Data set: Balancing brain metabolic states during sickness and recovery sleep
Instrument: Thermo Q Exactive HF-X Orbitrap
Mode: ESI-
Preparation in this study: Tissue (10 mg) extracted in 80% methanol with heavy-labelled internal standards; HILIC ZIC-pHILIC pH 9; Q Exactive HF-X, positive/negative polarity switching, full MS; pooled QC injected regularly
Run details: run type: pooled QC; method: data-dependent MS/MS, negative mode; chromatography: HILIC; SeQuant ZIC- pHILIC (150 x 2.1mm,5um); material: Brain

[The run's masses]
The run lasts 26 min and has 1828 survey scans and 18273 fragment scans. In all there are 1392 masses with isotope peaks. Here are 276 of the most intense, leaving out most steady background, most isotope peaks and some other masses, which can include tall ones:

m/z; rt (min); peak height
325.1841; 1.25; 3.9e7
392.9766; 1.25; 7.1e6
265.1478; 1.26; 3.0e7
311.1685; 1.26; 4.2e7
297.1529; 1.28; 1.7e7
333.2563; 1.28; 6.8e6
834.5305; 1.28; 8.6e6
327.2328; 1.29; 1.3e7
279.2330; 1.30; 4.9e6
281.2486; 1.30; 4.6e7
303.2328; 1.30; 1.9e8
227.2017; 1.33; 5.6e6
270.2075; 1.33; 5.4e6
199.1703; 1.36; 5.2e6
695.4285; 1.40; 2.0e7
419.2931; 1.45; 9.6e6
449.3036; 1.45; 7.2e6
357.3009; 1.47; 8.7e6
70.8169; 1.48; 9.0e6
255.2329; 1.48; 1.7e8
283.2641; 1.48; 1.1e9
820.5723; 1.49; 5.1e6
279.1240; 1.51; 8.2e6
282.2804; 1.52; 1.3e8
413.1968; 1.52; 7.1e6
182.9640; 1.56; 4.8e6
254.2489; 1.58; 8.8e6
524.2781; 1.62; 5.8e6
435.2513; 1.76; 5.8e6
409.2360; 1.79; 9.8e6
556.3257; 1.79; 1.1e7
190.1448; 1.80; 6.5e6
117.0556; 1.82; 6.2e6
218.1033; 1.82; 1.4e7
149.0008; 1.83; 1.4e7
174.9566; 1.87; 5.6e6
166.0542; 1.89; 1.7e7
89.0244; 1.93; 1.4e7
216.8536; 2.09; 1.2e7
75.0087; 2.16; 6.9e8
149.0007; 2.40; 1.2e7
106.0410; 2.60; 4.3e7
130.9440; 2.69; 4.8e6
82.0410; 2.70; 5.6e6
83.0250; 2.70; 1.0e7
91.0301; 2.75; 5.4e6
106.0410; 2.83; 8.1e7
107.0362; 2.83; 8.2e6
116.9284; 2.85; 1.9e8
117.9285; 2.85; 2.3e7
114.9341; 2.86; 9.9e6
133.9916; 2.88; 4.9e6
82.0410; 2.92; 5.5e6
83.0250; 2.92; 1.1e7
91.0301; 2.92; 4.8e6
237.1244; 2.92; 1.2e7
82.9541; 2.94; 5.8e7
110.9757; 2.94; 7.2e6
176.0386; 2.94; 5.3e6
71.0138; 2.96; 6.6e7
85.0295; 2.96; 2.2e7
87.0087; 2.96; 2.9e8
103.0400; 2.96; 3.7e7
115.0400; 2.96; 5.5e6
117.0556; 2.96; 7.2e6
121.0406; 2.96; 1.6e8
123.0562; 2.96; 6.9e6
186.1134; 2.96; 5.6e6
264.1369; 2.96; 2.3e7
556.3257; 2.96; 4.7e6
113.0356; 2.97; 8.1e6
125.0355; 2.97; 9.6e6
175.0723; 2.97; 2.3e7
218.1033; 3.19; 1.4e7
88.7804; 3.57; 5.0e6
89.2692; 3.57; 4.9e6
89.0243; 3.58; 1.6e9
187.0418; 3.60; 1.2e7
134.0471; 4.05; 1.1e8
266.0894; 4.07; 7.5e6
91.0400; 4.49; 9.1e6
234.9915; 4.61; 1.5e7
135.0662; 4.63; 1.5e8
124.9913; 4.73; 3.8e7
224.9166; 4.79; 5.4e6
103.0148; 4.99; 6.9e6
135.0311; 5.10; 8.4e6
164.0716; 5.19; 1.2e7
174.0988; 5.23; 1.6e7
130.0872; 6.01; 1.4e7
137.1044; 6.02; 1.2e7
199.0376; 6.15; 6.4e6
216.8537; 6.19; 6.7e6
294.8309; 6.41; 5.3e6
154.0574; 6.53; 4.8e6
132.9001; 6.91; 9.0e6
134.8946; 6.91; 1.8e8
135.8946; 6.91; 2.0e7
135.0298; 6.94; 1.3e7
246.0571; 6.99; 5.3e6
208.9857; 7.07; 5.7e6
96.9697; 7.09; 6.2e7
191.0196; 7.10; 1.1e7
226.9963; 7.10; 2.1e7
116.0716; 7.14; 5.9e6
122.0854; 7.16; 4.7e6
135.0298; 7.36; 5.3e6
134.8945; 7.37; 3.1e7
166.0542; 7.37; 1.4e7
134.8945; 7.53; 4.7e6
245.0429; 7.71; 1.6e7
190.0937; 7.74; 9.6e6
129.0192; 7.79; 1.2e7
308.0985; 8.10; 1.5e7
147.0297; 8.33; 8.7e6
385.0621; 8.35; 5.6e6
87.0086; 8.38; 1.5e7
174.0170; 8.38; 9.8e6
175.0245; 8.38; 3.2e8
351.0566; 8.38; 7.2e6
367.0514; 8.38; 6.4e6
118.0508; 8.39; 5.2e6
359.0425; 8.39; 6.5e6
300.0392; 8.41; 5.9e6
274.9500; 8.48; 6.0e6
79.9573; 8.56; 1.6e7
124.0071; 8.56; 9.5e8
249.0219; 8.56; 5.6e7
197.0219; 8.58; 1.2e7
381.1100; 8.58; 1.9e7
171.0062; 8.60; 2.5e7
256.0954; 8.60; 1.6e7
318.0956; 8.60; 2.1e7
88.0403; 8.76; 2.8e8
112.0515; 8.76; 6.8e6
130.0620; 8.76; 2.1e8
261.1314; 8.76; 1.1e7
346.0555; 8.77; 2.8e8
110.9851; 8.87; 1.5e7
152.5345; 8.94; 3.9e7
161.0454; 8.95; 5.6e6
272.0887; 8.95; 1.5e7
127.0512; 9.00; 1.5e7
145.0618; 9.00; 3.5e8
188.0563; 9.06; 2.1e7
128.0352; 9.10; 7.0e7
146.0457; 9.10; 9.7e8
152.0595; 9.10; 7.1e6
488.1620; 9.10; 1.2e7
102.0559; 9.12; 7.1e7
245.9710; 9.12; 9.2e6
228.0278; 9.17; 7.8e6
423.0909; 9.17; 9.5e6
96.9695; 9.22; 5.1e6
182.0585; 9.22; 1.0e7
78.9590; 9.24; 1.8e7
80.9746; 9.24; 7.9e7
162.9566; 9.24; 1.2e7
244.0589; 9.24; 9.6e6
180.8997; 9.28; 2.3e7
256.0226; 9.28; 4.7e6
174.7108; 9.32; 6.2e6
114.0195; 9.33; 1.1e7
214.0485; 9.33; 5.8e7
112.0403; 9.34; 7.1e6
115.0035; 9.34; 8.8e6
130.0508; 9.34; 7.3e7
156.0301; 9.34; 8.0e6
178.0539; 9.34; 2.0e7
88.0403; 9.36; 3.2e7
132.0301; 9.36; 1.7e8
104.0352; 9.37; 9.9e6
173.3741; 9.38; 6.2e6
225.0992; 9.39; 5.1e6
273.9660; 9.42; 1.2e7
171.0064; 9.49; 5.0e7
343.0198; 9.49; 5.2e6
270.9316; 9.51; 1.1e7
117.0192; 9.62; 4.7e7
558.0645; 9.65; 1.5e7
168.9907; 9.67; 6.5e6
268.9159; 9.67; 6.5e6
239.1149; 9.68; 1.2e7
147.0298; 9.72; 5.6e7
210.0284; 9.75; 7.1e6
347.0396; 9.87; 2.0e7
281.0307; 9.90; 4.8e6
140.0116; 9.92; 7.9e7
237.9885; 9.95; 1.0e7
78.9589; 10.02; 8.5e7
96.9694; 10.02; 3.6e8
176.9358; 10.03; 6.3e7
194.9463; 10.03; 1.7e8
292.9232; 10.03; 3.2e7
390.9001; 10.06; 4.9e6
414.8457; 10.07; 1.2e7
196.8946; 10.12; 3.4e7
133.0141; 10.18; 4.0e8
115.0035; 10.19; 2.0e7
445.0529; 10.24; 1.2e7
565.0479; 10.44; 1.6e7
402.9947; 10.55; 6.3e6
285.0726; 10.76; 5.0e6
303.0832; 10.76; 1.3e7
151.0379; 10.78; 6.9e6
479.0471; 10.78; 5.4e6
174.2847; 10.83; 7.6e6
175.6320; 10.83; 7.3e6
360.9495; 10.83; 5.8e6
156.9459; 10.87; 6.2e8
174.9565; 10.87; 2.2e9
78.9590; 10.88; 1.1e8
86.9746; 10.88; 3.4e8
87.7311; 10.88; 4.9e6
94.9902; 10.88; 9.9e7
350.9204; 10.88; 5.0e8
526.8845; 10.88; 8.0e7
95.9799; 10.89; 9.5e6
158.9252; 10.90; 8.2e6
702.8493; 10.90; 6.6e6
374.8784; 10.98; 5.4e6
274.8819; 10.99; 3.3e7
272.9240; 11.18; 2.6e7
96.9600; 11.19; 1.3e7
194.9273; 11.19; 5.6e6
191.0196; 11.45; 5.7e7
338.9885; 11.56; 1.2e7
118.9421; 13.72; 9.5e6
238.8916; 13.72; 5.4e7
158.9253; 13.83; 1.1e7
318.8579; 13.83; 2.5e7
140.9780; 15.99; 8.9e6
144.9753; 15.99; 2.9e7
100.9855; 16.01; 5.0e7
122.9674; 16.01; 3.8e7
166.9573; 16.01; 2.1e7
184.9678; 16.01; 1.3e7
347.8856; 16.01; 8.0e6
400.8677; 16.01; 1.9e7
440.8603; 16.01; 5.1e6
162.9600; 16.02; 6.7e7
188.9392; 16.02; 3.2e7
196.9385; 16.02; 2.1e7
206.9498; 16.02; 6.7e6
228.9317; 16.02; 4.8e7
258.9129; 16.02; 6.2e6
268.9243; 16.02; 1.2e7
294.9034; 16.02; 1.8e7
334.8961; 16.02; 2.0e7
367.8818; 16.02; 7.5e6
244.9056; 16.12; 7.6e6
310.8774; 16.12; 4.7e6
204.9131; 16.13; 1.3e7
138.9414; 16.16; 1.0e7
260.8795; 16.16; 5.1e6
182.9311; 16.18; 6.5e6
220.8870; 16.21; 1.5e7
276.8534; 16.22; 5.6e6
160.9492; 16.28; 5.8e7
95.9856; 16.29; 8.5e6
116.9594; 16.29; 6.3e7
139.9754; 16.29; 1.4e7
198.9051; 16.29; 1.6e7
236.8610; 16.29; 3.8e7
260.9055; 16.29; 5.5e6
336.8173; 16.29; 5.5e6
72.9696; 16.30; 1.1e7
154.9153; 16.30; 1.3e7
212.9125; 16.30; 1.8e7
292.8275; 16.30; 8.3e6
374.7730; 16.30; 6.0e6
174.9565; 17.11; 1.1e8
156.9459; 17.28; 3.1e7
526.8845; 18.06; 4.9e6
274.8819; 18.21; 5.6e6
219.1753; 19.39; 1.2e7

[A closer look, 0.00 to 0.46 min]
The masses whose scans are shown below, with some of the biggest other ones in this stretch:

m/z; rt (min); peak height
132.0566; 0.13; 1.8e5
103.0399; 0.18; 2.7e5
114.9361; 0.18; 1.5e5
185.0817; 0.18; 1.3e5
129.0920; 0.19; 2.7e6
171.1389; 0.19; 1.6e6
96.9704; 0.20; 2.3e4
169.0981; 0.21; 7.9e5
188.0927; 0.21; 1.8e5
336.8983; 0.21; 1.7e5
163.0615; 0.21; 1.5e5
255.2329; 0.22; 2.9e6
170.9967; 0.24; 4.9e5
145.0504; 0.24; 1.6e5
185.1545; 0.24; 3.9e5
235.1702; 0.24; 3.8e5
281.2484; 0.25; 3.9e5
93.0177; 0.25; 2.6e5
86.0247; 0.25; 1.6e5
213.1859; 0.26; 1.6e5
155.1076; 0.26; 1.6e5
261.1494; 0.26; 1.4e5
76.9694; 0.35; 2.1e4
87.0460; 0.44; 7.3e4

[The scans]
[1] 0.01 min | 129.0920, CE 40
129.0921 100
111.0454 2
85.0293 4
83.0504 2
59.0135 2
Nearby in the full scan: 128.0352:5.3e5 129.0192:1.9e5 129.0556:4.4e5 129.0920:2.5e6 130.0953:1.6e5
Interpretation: Likely formula C7H14O2 ([M-H]-, ion C7H13O2-). Class: Fatty Acyls.
Fragment ions:
- m/z 59.0135 C2H3O2- (C5H10 lost)
- m/z 83.0504 C5H7O- (C2H6O lost)
- m/z 85.0293 C4H5O2- (C3H8 lost)
- m/z 129.0921 C7H13O2- (precursor)

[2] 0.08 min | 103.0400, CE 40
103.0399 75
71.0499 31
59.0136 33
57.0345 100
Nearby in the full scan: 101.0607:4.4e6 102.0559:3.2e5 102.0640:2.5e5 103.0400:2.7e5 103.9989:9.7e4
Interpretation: Composition C4H7O3-; not identified further.
Fragment ions:
- m/z 57.0345 C3H5O- (CH2O2 lost)
- m/z 59.0136 C2H3O2- (C2H4O lost)
- m/z 103.0399 C4H7O3- (precursor)

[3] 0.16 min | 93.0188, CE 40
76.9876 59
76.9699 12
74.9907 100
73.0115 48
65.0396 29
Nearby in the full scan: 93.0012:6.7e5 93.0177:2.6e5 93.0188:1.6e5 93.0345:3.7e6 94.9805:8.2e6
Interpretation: Losses from the precursor: HF to 73.0115. The spectrum may be mixed.

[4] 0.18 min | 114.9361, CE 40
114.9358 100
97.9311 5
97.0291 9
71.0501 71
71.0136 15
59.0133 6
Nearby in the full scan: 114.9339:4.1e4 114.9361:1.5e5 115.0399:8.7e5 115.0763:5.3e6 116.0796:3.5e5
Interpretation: Unknown. The spectrum may be mixed.

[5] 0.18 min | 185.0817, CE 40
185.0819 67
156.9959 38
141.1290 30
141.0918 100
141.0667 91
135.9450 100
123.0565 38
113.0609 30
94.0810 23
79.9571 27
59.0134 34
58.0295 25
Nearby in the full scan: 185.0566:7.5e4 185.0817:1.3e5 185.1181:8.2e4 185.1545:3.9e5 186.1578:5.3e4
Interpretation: Best ion formula, uncertain: C9H13O4-. The spectrum may be mixed.

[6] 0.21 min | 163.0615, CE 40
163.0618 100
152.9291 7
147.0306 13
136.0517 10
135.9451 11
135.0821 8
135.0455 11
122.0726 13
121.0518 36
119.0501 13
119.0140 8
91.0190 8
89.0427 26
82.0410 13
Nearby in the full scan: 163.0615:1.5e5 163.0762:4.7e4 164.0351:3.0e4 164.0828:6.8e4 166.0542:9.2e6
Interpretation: Losses from the precursor: HCN to 136.0517, C2H2O to 121.0518.

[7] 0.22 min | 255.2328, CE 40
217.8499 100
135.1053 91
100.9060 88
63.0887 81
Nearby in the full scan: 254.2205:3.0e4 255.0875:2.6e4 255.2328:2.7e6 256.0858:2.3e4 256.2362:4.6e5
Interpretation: Composition C16H31O2-; not identified further. Some main peaks are unassigned, so the spectrum may be mixed.

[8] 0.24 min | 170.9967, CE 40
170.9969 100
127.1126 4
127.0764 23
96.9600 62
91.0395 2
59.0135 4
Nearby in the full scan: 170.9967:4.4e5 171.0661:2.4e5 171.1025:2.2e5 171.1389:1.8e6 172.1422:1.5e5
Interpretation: Composition C3H7O6S-; not identified further. Class: Organic sulfuric acids and derivatives.
Fragment ions:
- m/z 59.0135 C2H3O2-
- m/z 96.9600 HO4S- (C3H6O2 lost)
- m/z 170.9969 C3H7O6S- (precursor)

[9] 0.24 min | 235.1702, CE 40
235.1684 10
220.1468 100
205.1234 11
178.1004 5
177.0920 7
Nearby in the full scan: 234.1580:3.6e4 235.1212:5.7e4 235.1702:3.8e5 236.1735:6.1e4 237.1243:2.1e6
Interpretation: Likely formula C15H24O2 ([M-H]-, ion C15H23O2-). Class: Phenols.
Fragment ions:
- m/z 177.0920 C11H13O2- (C4H10 lost)
- m/z 205.1234 C13H17O2- (C2H6 lost)
- m/z 220.1468 C14H20O2-•
- m/z 235.1684 C15H23O2- (precursor)
Candidates for C15H24O2 [M-H]-, with the chance of each:
- 2,6-di-tert-butyl-4-methoxyphenol, COc1cc(C(C)(C)C)c(O)c(C(C)(C)C)c1 (0.31)
- 2,5-Di-tert-butyl-4-methoxyphenol, COc1cc(C(C)(C)C)c(O)cc1C(C)(C)C (0.16)
- other (0.53)

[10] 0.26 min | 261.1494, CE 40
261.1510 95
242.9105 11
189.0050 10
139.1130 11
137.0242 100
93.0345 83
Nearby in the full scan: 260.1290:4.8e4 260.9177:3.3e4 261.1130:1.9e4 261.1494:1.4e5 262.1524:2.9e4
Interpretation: [M-H]- of C16H22O3; a weak lead is Homosalate, CC1CC(OC(=O)c2ccccc2O)CC(C)(C)C1 or something close to it. Class: Benzene and substituted derivatives.
Fragment ions:
- m/z 93.0345 C6H5O-
- m/z 137.0242 C7H5O3-
- m/z 139.1130 C9H15O-
- m/z 261.1510 C16H21O3- (precursor)
Candidates for C16H22O3 [M-H]-, with the chance of each:
- Homosalate, CC1CC(OC(=O)c2ccccc2O)CC(C)(C)C1 (0.46)
- other (0.54)

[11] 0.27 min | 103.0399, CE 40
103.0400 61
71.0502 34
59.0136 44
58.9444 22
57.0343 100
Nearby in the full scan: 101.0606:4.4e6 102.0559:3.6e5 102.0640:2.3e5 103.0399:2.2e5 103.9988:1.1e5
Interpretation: Composition C4H7O3-; not identified further.
Fragment ions:
- m/z 57.0343 C3H5O- (CH2O2 lost)
- m/z 59.0136 C2H3O2- (C2H4O lost)
- m/z 103.0400 C4H7O3- (precursor)

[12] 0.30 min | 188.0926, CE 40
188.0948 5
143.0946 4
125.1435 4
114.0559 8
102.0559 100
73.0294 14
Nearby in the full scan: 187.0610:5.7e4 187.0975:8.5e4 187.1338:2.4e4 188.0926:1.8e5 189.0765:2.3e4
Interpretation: Likely formula C8H15NO4 ([M-H]-, ion C8H14NO4-). Class: Carboxylic acids and derivatives.
Fragment ions:
- m/z 73.0294 C3H5O2-
- m/z 102.0559 C4H8NO2- (C4H6O2 lost)
- m/z 114.0559 C5H8NO2- (C3H6O2 lost)
- m/z 188.0948 C8H14NO4- (precursor)
Candidates for C8H15NO4 [M-H]-, with the chance of each:
- 3-(2-carboxypropylamino)-2-methylpropanoic acid, CC(CNCC(C)C(=O)O)C(=O)O (0.33)
- methyl 3-[(3-methoxy-3-oxopropyl)amino]propanoate, COC(=O)CCNCCC(=O)OC (0.05)
- other (0.62)

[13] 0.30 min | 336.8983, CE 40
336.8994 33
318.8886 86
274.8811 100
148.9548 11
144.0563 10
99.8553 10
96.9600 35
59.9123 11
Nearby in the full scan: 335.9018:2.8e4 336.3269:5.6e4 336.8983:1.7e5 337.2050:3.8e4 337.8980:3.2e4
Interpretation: Losses from the precursor: H2O to 318.8886.

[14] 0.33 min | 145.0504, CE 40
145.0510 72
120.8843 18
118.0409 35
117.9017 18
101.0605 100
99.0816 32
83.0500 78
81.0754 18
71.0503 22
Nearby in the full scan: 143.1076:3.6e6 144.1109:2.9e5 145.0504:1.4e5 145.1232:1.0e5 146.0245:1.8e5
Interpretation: Composition C6H9O4-; not identified further. Class: Fatty Acyls.
Fragment ions:
- m/z 71.0503 C4H7O- (C2H2O3 lost)
- m/z 83.0500 C5H7O- (CH2O3 lost)
- m/z 101.0605 C5H9O2- (CO2 lost)
- m/z 145.0510 C6H9O4- (precursor)

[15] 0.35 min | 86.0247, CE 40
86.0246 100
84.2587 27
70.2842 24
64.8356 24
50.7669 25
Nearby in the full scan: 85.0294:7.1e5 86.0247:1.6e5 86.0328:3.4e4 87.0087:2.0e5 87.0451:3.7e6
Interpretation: Composition C3H4NO2-; not identified further. This ion alone may not settle the call. The spectrum may be mixed.

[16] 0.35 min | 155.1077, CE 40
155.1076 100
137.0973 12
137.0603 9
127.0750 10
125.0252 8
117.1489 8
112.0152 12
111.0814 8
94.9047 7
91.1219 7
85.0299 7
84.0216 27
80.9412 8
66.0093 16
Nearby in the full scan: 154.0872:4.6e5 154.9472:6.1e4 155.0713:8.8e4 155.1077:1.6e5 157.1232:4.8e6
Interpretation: Likely formula C9H16O2 ([M-H]-, ion C9H15O2-). The spectrum may be mixed.

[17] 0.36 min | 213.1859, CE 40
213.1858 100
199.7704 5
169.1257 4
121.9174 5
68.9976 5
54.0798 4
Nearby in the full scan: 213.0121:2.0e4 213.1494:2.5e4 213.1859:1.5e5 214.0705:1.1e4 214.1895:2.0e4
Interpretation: Best ion formula, uncertain: C13H25O2-.

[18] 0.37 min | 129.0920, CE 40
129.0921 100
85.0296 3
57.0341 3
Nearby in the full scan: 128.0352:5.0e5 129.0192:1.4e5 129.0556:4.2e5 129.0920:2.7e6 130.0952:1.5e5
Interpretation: Likely formula C7H14O2 ([M-H]-, ion C7H13O2-). Class: Fatty Acyls. A better scan would help confirm this.
Fragment ions:
- m/z 57.0341 C3H5O- (C4H8O lost)
- m/z 85.0296 C4H5O2- (C3H8 lost)
- m/z 129.0921 C7H13O2- (precursor)

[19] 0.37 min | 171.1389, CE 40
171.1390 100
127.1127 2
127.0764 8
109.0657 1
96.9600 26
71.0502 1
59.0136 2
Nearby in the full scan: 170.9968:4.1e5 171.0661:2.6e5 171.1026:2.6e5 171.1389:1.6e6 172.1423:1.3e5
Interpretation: Likely formula C10H20O2 ([M-H]-, ion C10H19O2-).

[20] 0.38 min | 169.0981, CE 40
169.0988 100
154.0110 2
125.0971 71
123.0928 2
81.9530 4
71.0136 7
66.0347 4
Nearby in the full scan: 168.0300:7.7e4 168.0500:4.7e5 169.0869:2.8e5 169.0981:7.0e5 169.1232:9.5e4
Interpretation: Composition C8H13N2O2-; not identified further.

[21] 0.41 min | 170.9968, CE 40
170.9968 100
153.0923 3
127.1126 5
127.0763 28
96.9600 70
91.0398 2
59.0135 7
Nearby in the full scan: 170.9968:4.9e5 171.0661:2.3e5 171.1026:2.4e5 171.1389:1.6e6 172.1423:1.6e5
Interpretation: Composition C3H7O6S-; not identified further. Class: Organic sulfuric acids and derivatives.
Fragment ions:
- m/z 59.0135 C2H3O2-
- m/z 96.9600 HO4S- (C3H6O2 lost)
- m/z 170.9968 C3H7O6S- (precursor)

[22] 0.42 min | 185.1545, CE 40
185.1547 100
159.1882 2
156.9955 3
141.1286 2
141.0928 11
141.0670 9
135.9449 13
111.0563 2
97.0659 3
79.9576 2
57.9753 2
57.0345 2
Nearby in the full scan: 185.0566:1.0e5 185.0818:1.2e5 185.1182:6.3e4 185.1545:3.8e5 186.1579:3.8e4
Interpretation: Likely formula C11H22O2 ([M-H]-, ion C11H21O2-). The spectrum may be mixed.

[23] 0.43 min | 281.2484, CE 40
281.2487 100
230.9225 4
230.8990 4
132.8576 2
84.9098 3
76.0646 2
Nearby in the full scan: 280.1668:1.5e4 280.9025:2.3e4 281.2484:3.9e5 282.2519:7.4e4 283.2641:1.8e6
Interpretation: Composition C18H33O2-; not identified further.

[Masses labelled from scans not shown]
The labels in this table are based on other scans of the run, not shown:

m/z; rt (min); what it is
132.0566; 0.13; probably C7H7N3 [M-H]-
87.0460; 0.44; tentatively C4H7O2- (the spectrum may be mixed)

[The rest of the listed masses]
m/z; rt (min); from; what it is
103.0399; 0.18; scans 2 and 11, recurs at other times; C4H7O3- (perhaps background, or a peak's tail)
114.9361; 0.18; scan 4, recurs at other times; unlabelled (perhaps background, or a peak's tail)
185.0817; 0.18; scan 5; tentatively C9H13O4- (the spectrum may be mixed)
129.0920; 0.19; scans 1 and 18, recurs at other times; probably C7H14O2 [M-H]- (perhaps background, or a peak's tail)
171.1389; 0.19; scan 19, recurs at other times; probably C10H20O2 [M-H]- (perhaps background, or a peak's tail)
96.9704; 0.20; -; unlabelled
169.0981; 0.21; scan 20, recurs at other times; probably C8H13N2O2- (perhaps background, or a peak's tail)
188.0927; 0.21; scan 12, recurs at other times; probably C8H15NO4 [M-H]- (perhaps background, or a peak's tail)
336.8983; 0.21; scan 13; unlabelled
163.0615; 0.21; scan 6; unlabelled
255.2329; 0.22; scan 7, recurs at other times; probably C16H31O2- (the spectrum may be mixed) (perhaps background, or a peak's tail)
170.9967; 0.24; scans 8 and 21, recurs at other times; C3H7O6S- (perhaps background, or a peak's tail)
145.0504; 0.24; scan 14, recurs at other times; C6H9O4- (perhaps background, or a peak's tail)
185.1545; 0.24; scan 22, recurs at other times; probably C11H22O2 [M-H]- (the spectrum may be mixed) (perhaps background, or a peak's tail)
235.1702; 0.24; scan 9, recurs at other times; probably C15H24O2 [M-H]- (perhaps background, or a peak's tail)
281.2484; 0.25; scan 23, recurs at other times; probably C18H33O2- (perhaps background, or a peak's tail)
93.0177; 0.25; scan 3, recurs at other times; unlabelled (perhaps background, or a peak's tail)
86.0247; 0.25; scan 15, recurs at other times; probably C3H4NO2- (the spectrum may be mixed) (perhaps background, or a peak's tail)
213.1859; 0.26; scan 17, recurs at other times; tentatively C13H25O2- (perhaps background, or a peak's tail)
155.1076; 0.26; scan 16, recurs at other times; probably C9H16O2 [M-H]- (the spectrum may be mixed) (perhaps background, or a peak's tail)
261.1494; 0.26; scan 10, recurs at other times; tentatively Homosalate or an isomer, C16H22O3 [M-H]-, usually a lab contaminant (perhaps background, or a peak's tail)
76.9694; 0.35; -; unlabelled